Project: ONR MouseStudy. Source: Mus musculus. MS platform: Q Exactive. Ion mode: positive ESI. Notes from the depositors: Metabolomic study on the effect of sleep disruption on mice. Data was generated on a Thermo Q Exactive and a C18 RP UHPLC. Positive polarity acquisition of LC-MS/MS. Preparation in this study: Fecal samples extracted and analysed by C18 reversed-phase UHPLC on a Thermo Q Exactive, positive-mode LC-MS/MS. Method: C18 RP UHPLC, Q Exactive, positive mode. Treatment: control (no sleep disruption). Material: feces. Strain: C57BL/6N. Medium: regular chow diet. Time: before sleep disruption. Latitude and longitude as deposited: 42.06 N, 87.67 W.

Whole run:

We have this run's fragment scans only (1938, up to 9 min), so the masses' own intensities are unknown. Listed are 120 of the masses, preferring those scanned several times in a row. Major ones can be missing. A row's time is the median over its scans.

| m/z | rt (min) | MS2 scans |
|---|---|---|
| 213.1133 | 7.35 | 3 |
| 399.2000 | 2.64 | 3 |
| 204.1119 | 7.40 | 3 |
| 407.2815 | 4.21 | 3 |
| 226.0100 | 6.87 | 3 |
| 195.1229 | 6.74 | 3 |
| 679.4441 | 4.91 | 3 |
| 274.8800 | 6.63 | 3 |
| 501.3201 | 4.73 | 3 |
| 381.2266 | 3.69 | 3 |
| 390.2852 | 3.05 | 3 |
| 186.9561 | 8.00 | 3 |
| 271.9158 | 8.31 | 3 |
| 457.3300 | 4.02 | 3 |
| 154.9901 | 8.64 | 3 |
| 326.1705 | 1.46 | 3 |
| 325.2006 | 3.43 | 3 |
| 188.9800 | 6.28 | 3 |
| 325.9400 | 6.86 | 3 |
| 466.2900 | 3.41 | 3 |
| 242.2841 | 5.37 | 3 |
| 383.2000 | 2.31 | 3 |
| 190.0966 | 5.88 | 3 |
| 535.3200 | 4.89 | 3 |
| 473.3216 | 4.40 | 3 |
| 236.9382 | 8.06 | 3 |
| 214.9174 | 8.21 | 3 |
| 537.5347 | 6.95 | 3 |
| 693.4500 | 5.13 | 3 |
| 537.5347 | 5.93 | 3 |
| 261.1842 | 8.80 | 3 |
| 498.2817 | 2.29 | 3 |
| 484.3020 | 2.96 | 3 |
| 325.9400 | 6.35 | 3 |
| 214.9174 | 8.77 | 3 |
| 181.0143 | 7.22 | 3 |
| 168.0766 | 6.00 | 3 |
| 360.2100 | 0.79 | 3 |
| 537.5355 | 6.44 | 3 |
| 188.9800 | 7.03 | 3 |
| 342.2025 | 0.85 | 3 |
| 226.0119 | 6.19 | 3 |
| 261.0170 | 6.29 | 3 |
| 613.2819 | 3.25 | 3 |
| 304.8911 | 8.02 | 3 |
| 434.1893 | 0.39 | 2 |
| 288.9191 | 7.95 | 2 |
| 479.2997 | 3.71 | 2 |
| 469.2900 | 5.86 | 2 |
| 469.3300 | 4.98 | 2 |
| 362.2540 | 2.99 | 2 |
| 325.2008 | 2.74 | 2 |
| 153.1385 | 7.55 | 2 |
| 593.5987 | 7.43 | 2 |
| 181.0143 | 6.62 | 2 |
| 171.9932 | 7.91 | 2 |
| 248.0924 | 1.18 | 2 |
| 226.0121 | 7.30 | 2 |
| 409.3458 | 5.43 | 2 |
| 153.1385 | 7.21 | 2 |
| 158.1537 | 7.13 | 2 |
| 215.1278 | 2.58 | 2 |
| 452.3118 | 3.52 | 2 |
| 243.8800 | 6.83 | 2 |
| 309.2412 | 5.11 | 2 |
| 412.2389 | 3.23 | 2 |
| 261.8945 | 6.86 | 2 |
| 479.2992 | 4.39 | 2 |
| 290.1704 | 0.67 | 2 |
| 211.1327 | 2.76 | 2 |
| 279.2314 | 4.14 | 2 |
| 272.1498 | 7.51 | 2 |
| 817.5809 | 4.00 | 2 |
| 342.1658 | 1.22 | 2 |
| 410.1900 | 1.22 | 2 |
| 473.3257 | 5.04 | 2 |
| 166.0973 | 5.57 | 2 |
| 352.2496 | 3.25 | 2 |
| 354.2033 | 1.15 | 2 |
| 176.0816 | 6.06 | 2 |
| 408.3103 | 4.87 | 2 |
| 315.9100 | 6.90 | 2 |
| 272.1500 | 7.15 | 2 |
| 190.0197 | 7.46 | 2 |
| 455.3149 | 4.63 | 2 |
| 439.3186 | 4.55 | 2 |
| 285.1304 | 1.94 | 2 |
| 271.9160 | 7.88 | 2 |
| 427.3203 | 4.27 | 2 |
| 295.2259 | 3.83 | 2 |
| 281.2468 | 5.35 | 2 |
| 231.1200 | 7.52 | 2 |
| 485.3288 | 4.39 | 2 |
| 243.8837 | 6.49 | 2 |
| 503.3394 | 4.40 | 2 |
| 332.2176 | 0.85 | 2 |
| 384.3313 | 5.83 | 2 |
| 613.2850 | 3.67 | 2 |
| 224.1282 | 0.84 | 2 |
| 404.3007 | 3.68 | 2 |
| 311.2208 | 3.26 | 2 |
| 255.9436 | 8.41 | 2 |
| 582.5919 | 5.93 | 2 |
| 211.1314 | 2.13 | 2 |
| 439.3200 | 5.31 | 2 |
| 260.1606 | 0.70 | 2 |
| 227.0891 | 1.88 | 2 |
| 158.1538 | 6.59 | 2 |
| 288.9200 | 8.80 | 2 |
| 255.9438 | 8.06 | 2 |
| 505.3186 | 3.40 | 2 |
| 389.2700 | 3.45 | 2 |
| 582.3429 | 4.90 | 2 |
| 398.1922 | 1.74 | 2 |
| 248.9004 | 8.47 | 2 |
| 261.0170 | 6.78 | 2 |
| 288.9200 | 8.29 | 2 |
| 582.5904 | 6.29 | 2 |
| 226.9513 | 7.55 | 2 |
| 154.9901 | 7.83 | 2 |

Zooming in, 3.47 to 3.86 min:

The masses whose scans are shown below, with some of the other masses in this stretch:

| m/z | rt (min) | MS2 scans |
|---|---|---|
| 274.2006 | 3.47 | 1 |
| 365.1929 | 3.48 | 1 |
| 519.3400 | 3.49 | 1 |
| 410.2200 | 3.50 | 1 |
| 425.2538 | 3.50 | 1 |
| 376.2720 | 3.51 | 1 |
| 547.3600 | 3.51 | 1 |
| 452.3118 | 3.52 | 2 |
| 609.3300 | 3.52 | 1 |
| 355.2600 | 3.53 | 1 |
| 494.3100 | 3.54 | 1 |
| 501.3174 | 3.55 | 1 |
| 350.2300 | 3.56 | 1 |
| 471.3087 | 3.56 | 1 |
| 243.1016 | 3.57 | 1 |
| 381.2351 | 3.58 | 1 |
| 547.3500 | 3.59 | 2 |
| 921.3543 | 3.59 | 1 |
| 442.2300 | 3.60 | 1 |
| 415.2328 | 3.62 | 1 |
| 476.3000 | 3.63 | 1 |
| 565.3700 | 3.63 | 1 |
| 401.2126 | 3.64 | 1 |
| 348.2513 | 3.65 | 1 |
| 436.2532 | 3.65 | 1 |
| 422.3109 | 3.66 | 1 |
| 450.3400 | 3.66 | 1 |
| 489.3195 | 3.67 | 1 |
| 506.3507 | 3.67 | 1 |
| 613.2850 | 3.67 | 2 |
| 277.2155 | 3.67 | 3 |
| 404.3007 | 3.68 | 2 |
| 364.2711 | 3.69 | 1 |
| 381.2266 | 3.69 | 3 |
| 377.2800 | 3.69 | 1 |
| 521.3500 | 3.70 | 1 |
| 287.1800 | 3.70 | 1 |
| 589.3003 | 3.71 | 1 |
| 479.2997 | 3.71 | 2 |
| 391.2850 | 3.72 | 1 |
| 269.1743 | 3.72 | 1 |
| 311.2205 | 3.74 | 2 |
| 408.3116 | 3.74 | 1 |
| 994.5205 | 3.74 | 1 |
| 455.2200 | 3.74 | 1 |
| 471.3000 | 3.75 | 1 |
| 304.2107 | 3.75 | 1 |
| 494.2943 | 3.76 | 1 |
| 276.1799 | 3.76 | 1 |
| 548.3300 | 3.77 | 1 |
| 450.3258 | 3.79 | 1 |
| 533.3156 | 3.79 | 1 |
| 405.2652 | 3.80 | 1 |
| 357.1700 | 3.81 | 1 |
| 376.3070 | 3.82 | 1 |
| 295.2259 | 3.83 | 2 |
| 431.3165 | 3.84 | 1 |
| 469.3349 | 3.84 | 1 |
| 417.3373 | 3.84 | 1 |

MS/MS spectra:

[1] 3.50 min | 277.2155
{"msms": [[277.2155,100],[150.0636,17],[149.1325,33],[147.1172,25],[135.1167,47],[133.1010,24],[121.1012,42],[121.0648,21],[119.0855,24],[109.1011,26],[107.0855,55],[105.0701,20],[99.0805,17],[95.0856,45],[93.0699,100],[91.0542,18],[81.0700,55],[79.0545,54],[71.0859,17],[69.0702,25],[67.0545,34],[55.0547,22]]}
Composition C18H29O2+; not identified further. Confidence 1.00.
Peak formulas, by exact mass:
55.0547: C4H7+
67.0545: C5H7+
69.0702: C5H9+
71.0859: C5H11+
79.0545: C6H7+
81.0700: C6H9+
91.0542: C7H7+
93.0699: C7H9+
95.0856: C7H11+
99.0805: C6H11O+
105.0701: C8H9+
107.0855: C8H11+
109.1011: C8H13+
119.0855: C9H11+
121.0648: C8H9O+
135.1167: C10H15+
147.1172: C11H15+
149.1325: C11H17+
277.2155: C18H29O2+ precursor

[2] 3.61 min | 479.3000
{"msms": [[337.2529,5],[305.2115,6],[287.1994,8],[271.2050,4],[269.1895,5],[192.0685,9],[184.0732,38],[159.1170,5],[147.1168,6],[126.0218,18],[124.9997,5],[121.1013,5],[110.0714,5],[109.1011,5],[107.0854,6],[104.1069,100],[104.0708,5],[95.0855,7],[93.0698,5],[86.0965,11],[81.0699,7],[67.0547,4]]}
Small ions: 159.1170 C12H15+, 147.1168 C11H15+, 109.1011 C8H13+, 107.0854 C8H11+, 104.1069 C5H14NO+, 104.0708 C4H10NO2+, 95.0855 C7H11+, 86.0965 C5H12N+, 81.0699 C6H9+. Possible markers: 104.1069 (choline).

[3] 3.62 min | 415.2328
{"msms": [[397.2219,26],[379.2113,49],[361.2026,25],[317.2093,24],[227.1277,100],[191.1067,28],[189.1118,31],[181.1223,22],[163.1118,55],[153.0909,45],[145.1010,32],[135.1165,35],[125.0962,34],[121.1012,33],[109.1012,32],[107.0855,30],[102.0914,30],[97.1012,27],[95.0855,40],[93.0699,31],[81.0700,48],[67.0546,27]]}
Precursor loses H2O to 397.2219, 2 H2O to 379.2113, 3 H2O to 361.2026. Small ions: 145.1010 C11H13+, 135.1165 C10H15+, 109.1012 C8H13+, 107.0855 C8H11+, 97.1012 C7H13+, 95.0855 C7H11+, 93.0699 C7H9+, 81.0700 C6H9+, 67.0546 C5H7+. Formula candidates: C22H31N4O4+, score 0.24.

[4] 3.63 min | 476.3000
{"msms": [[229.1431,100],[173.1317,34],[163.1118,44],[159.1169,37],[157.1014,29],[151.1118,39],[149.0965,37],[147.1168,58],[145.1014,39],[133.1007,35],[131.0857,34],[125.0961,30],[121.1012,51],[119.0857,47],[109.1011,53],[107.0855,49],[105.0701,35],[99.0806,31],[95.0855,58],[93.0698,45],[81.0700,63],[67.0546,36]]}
Composition C27H42NO6+; not identified further. Confidence 0.94.
Peak formulas, by exact mass:
67.0546: C5H7+
81.0700: C6H9+
93.0698: C7H9+
95.0855: C7H11+
99.0806: C6H11O+
105.0701: C8H9+
107.0855: C8H11+
109.1011: C8H13+
119.0857: C9H11+
125.0961: C8H13O+
131.0857: C10H11+
145.1014: C11H13+
147.1168: C11H15+
149.0965: C10H13O+
151.1118: C10H15O+
157.1014: C12H13+
159.1169: C12H15+
163.1118: C11H15O+
173.1317: C13H17+
229.1431: C12H21O4+

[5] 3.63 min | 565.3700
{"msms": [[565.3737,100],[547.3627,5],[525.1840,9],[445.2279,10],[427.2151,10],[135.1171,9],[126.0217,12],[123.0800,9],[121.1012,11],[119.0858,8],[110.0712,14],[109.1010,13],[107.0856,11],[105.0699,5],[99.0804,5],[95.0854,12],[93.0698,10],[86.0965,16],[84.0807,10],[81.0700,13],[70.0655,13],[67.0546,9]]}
Small ions: 135.1171 C10H15+, 119.0858 C9H11+, 109.1010 C8H13+, 107.0856 C8H11+, 105.0699 C8H9+, 95.0854 C7H11+, 93.0698 C7H9+, 86.0965 C5H12N+, 84.0807 C5H10N+, 81.0700 C6H9+, 70.0655 C4H8N+, 67.0546 C5H7+. Possible markers: 86.0965 (leucine or isoleucine immonium), 84.0807 (lysine or pipecolate immonium), 70.0655 (proline immonium).

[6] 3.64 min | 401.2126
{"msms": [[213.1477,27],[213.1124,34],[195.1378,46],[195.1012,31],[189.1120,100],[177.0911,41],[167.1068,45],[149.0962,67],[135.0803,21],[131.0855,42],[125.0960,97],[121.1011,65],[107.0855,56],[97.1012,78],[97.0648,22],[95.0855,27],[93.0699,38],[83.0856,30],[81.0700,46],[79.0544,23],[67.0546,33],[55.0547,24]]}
Small ions: 131.0855 C10H11+, 107.0855 C8H11+, 97.1012 C7H13+, 95.0855 C7H11+, 93.0699 C7H9+, 83.0856 C6H11+, 81.0700 C6H9+, 79.0544 C6H7+, 67.0546 C5H7+, 55.0547 C4H7+.

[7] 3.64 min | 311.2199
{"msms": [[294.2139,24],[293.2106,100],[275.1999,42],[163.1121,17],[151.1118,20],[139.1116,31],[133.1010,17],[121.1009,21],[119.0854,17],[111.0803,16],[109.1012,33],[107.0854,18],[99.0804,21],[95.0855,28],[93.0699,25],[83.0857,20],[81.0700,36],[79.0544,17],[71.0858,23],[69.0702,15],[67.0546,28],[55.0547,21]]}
Composition C18H31O4+; not identified further. Confidence 1.00.
Peak formulas, by exact mass:
55.0547: C4H7+
67.0546: C5H7+
69.0702: C5H9+
71.0858: C5H11+
79.0544: C6H7+
81.0700: C6H9+
83.0857: C6H11+
93.0699: C7H9+
95.0855: C7H11+
99.0804: C6H11O+
107.0854: C8H11+
109.1012: C8H13+
111.0803: C7H11O+
119.0854: C9H11+
139.1116: C9H15O+
151.1118: C10H15O+
163.1121: C11H15O+
275.1999: C18H27O2+
293.2106: C18H29O3+

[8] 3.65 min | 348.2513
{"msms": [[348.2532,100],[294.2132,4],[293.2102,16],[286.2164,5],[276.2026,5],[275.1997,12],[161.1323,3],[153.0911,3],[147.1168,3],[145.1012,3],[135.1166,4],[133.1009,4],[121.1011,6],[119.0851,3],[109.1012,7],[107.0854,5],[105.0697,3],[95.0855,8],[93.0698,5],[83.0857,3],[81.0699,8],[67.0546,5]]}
Formula candidates: C21H34NO3+, score 0.61. Assuming C21H34NO3+: peaks explained: 293.2102 C18H29O3+, 286.2164 C19H28NO+, 275.1997 C18H27O2+, 161.1323 C12H17+, 153.0911 C9H13O2+, 147.1168 C11H15+, 145.1012 C11H13+, 135.1166 C10H15+, 119.0851 C9H11+, 109.1012 C8H13+, 107.0854 C8H11+, 105.0697 C8H9+, 95.0855 C7H11+, 93.0698 C7H9+, 83.0857 C6H11+, 81.0699 C6H9+, 67.0546 C5H7+.

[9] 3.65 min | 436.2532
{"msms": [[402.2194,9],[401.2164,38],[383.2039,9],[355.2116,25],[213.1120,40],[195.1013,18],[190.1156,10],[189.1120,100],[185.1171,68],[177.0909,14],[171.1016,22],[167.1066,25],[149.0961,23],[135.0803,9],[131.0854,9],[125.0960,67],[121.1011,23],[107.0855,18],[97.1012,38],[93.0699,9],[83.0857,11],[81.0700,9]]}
C20H38NO9+; most likely C20H34O9 as [M+NH4]+. No structure assigned. Confidence 0.96.
Peak formulas, by exact mass:
81.0700: C6H9+
83.0857: C6H11+
93.0699: C7H9+
97.1012: C7H13+
107.0855: C8H11+
125.0960: C8H13O+
131.0854: C10H11+
135.0803: C9H11O+
149.0961: C10H13O+
167.1066: C10H15O2+
171.1016: C9H15O3+
177.0909: C11H13O2+
185.1171: C10H17O3+
189.1120: C9H17O4+
195.1013: C11H15O3+
213.1120: C11H17O4+
355.2116: C19H31O6+
401.2164: C20H33O8+

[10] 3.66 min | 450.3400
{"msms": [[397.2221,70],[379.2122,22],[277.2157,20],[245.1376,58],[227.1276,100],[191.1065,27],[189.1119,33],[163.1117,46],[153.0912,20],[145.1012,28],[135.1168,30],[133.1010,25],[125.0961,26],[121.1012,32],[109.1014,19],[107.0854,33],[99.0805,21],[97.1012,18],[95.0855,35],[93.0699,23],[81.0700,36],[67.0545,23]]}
Small ions: 145.1012 C11H13+, 135.1168 C10H15+, 109.1014 C8H13+, 107.0854 C8H11+, 97.1012 C7H13+, 95.0855 C7H11+, 93.0699 C7H9+, 81.0700 C6H9+, 67.0545 C5H7+.

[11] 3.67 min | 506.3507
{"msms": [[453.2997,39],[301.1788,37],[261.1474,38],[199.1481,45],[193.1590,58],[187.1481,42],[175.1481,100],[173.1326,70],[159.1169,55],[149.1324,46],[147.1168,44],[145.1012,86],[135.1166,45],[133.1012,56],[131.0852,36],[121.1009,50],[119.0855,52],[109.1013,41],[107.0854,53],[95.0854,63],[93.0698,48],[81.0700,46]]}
Small ions: 173.1326 C13H17+, 159.1169 C12H15+, 149.1324 C11H17+, 147.1168 C11H15+, 145.1012 C11H13+, 135.1166 C10H15+, 131.0852 C10H11+, 119.0855 C9H11+, 109.1013 C8H13+, 107.0854 C8H11+, 95.0854 C7H11+, 93.0698 C7H9+, 81.0700 C6H9+. Formula candidates: C26H52NO6S+, score 0.42.

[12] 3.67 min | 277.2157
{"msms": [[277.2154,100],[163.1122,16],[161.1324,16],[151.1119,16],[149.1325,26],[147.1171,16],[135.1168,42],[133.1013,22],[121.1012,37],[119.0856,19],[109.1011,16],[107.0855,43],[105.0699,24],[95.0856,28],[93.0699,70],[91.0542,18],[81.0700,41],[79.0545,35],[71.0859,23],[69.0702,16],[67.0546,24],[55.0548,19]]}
Composition C18H29O2+; not identified further. Confidence 1.00.
Peak formulas, by exact mass:
55.0548: C4H7+
67.0546: C5H7+
69.0702: C5H9+
71.0859: C5H11+
79.0545: C6H7+
81.0700: C6H9+
91.0542: C7H7+
93.0699: C7H9+
95.0856: C7H11+
105.0699: C8H9+
107.0855: C8H11+
109.1011: C8H13+
119.0856: C9H11+
135.1168: C10H15+
147.1171: C11H15+
149.1325: C11H17+
151.1119: C10H15O+
161.1324: C12H17+
163.1122: C11H15O+
277.2154: C18H29O2+ precursor

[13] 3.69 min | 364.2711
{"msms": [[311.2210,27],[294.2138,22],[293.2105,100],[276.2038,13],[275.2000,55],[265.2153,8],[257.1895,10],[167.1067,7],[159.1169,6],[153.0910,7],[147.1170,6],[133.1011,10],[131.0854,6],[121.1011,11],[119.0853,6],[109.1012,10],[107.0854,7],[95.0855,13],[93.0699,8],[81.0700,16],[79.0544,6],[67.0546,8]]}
C18H38NO6+; most likely C18H34O6 as [M+NH4]+. No structure assigned. Confidence 0.97. Likely class: Fatty Acyls.
Ranked candidates for C18H34O6 [M+NH4]+:
Phloionic acid, O=C(O)CCCCCCCC(O)C(O)CCCCCCCC(=O)O: 46%
something else: 54%
Peak formulas, by exact mass:
67.0546: C5H7+
79.0544: C6H7+
81.0700: C6H9+
93.0699: C7H9+
95.0855: C7H11+
107.0854: C8H11+
109.1012: C8H13+
119.0853: C9H11+
131.0854: C10H11+
147.1170: C11H15+
153.0910: C9H13O2+
159.1169: C12H15+
167.1067: C10H15O2+
265.2153: C17H29O2+
275.2000: C18H27O2+
293.2105: C18H29O3+
311.2210: C18H31O4+

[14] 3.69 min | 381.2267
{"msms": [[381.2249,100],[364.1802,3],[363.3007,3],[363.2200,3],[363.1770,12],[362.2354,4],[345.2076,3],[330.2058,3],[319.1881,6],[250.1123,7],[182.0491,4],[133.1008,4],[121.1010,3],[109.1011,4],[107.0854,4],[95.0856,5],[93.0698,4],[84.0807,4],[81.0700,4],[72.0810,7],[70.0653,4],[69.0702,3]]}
Precursor loses 2 H2O to 345.2076. Small ions: 109.1011 C8H13+, 107.0854 C8H11+, 95.0856 C7H11+, 93.0698 C7H9+, 84.0807 C5H10N+, 81.0700 C6H9+, 72.0810 C4H10N+, 70.0653 C4H8N+, 69.0702 C5H9+. Possible markers: 84.0807 (lysine or pipecolate immonium), 70.0653 (proline immonium).

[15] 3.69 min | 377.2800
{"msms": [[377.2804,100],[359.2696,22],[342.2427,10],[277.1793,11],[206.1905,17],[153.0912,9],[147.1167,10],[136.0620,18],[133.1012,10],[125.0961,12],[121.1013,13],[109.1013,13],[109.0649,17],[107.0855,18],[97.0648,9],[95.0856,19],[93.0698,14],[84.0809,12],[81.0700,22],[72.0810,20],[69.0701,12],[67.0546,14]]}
Best ion formula, uncertain: C22H37N2O3+. Confidence 0.54.
Peak formulas, by exact mass:
67.0546: C5H7+
69.0701: C5H9+
72.0810: C4H10N+
81.0700: C6H9+
84.0809: C5H10N+
93.0698: C7H9+
95.0856: C7H11+
97.0648: C6H9O+
107.0855: C8H11+
109.0649: C7H9O+
109.1013: C8H13+
125.0961: C8H13O+
147.1167: C11H15+
153.0912: C9H13O2+
206.1905: C14H24N+
277.1793: C17H25O3+
342.2427: C22H32NO2+
359.2696: C22H35N2O2+
377.2804: C22H37N2O3+ precursor

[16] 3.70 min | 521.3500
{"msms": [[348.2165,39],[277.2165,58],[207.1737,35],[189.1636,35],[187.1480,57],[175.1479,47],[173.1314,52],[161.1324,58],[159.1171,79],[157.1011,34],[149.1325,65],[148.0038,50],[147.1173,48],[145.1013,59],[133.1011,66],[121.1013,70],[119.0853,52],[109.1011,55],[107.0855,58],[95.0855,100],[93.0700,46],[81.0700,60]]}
Small ions: 161.1324 C12H17+, 159.1171 C12H15+, 157.1011 C12H13+, 149.1325 C11H17+, 147.1173 C11H15+, 145.1013 C11H13+, 119.0853 C9H11+, 109.1011 C8H13+, 107.0855 C8H11+, 95.0855 C7H11+, 93.0700 C7H9+, 81.0700 C6H9+.

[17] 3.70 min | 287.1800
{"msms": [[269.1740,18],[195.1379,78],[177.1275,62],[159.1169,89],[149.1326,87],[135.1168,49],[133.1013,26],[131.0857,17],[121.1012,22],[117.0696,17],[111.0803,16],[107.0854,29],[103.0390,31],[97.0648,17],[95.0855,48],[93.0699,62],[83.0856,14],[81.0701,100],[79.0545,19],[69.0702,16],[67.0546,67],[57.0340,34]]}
Small ions: 149.1326 C11H17+, 135.1168 C10H15+, 131.0857 C10H11+, 117.0696 C9H9+, 107.0854 C8H11+, 95.0855 C7H11+, 93.0699 C7H9+, 83.0856 C6H11+, 81.0701 C6H9+, 79.0545 C6H7+, 69.0702 C5H9+, 67.0546 C5H7+, 57.0340 C3H5O+. Formula candidates: C14H27N2O2S+, score 0.27; C22H23+, score 0.11. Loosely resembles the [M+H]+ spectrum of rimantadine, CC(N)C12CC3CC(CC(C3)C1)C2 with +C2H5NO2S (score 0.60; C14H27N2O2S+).

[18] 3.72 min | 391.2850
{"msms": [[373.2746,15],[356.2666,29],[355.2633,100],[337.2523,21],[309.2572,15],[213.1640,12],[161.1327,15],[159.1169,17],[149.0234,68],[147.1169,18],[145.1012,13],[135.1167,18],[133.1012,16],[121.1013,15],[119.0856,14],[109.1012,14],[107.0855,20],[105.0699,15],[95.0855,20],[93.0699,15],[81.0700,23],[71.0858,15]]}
Composition C24H39O4+; not identified further. Confidence 1.00.
Peak formulas, by exact mass:
71.0858: C5H11+
81.0700: C6H9+
93.0699: C7H9+
95.0855: C7H11+
105.0699: C8H9+
107.0855: C8H11+
109.1012: C8H13+
119.0856: C9H11+
135.1167: C10H15+
145.1012: C11H13+
147.1169: C11H15+
149.0234: C8H5O3+
159.1169: C12H15+
161.1327: C12H17+
213.1640: C16H21+
309.2572: C23H33+
337.2523: C24H33O+
355.2633: C24H35O2+
373.2746: C24H37O3+

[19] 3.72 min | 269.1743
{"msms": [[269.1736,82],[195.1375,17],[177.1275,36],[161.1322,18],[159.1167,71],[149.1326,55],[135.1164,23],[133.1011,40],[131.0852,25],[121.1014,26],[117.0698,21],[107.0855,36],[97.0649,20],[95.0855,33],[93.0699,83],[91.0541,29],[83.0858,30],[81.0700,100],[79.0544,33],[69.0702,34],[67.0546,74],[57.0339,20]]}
The ion is best explained as C15H25O4+.
Peak formulas, by exact mass:
57.0339: C3H5O+
67.0546: C5H7+
69.0702: C5H9+
79.0544: C6H7+
81.0700: C6H9+
83.0858: C6H11+
91.0541: C7H7+
93.0699: C7H9+
95.0855: C7H11+
97.0649: C6H9O+
107.0855: C8H11+
117.0698: C9H9+
131.0852: C10H11+
135.1164: C10H15+
149.1326: C11H17+
159.1167: C12H15+
161.1322: C12H17+
177.1275: C12H17O+
195.1375: C12H19O2+
269.1736: C15H25O4+ precursor

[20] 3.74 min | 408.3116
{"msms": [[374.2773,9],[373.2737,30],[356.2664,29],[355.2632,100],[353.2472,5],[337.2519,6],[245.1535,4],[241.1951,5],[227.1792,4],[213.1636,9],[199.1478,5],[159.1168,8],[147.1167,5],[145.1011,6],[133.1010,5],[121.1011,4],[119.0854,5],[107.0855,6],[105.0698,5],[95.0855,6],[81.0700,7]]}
[M+NH4]+ of C24H38O4; a weak lead is 7alpha-hydroxy-3-oxo-5beta-cholan-24-oate, CC(CCC(=O)O)C1CCC2C3C(O)CC4CC(=O)CCC4(C)C3CCC12C or something close to it. Confidence 0.68. Likely class: Steroids and steroid derivatives.
Peak formulas, by exact mass:
81.0700: C6H9+
95.0855: C7H11+
105.0698: C8H9+
107.0855: C8H11+
119.0854: C9H11+
145.1011: C11H13+
147.1167: C11H15+
159.1168: C12H15+
199.1478: C15H19+
213.1636: C16H21+
337.2519: C24H33O+
355.2632: C24H35O2+
373.2737: C24H37O3+

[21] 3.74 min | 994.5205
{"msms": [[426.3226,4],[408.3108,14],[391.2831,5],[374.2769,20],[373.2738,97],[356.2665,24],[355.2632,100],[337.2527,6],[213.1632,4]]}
Best ion formula, uncertain: C48H84NO16S2+. Another ion of the same compound would help confirm this. Confidence 0.83.
Peak formulas, by exact mass:
213.1632: C16H21+
337.2527: C24H33O+
355.2632: C24H35O2+
373.2738: C24H37O3+
391.2831: C24H39O4+
408.3108: C24H42NO4+

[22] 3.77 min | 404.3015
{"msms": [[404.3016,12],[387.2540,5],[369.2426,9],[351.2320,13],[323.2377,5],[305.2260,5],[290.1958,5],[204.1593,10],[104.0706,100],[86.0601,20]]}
Best ion formula, uncertain: C21H42NO6+. A better scan would help confirm this. Confidence 0.67.
Peak formulas, by exact mass:
86.0601: C4H8NO+
104.0706: C4H10NO2+
204.1593: C10H22NO3+
290.1958: C14H28NO5+
404.3016: C21H42NO6+ precursor

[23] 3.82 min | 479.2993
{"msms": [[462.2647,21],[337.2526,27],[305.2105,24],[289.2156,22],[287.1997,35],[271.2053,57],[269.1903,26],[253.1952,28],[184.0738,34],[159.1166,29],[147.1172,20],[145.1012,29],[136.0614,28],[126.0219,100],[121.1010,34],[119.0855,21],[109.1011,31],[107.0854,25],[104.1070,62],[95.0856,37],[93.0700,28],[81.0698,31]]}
Small ions: 159.1166 C12H15+, 147.1172 C11H15+, 145.1012 C11H13+, 119.0855 C9H11+, 109.1011 C8H13+, 107.0854 C8H11+, 104.1070 C5H14NO+, 95.0856 C7H11+, 93.0700 C7H9+, 81.0698 C6H9+. Possible markers: 104.1070 (choline).

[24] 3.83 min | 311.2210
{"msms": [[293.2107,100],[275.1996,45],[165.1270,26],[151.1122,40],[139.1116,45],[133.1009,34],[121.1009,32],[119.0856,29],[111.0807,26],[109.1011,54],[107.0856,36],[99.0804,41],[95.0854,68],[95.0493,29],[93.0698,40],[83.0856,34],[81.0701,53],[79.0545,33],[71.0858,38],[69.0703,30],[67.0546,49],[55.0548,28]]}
Composition C18H31O4+; not identified further. Confidence 1.00.
Peak formulas, by exact mass:
55.0548: C4H7+
67.0546: C5H7+
69.0703: C5H9+
71.0858: C5H11+
79.0545: C6H7+
81.0701: C6H9+
83.0856: C6H11+
93.0698: C7H9+
95.0493: C6H7O+
95.0854: C7H11+
99.0804: C6H11O+
107.0856: C8H11+
109.1011: C8H13+
111.0807: C7H11O+
119.0856: C9H11+
139.1116: C9H15O+
151.1122: C10H15O+
165.1270: C11H17O+
275.1996: C18H27O2+
293.2107: C18H29O3+

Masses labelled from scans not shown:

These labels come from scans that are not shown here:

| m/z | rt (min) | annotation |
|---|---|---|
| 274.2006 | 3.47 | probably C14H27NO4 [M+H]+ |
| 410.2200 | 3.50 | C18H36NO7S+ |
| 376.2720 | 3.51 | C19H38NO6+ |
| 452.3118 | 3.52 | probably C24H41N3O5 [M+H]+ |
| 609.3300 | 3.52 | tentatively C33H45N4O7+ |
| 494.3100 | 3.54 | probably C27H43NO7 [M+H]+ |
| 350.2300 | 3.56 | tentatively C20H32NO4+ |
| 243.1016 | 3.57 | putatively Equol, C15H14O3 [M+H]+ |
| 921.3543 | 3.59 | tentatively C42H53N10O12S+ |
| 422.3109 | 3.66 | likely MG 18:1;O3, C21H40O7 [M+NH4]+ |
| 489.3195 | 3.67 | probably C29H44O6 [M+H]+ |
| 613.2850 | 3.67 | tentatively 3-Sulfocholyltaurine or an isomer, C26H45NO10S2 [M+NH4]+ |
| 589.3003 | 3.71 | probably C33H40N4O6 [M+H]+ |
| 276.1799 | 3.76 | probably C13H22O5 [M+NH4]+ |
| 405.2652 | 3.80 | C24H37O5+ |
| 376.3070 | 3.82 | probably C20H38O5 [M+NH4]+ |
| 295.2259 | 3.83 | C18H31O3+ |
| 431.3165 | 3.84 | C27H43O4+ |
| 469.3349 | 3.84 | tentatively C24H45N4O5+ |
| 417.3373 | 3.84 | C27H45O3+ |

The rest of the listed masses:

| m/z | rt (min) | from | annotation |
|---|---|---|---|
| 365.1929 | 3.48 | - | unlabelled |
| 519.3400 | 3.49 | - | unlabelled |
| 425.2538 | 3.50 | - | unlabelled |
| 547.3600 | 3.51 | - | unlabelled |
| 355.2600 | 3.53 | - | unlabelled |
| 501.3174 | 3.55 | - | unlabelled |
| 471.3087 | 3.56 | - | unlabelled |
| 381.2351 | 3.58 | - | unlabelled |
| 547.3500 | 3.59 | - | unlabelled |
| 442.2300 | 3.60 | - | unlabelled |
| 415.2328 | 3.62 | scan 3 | unlabelled |
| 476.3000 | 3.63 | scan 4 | C27H42NO6+ |
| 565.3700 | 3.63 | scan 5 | unlabelled |
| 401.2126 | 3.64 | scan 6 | unlabelled |
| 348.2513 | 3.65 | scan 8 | unlabelled |
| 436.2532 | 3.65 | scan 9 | probably C20H34O9 [M+NH4]+ |
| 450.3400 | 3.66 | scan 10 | unlabelled |
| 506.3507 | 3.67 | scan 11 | unlabelled |
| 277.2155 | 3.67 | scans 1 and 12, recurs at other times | C18H29O2+ (perhaps background, or a peak's tail) |
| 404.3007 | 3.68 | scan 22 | tentatively C21H42NO6+ |
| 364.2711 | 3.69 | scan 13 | probably C18H34O6 [M+NH4]+ |
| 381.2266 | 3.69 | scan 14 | unlabelled |
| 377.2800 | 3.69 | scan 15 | tentatively C22H37N2O3+ |
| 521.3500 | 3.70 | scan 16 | unlabelled |
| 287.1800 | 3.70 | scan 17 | unlabelled |
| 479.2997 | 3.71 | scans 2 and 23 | unlabelled |
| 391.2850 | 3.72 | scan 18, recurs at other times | C24H39O4+ (perhaps background, or a peak's tail) |
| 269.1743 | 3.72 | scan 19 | C15H25O4+ |
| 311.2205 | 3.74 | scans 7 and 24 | C18H31O4+ |
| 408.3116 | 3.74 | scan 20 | tentatively 7alpha-hydroxy-3-oxo-5beta-cholan-24-oate or an isomer, C24H38O4 [M+NH4]+ |
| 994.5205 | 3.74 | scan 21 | tentatively C48H84NO16S2+ |
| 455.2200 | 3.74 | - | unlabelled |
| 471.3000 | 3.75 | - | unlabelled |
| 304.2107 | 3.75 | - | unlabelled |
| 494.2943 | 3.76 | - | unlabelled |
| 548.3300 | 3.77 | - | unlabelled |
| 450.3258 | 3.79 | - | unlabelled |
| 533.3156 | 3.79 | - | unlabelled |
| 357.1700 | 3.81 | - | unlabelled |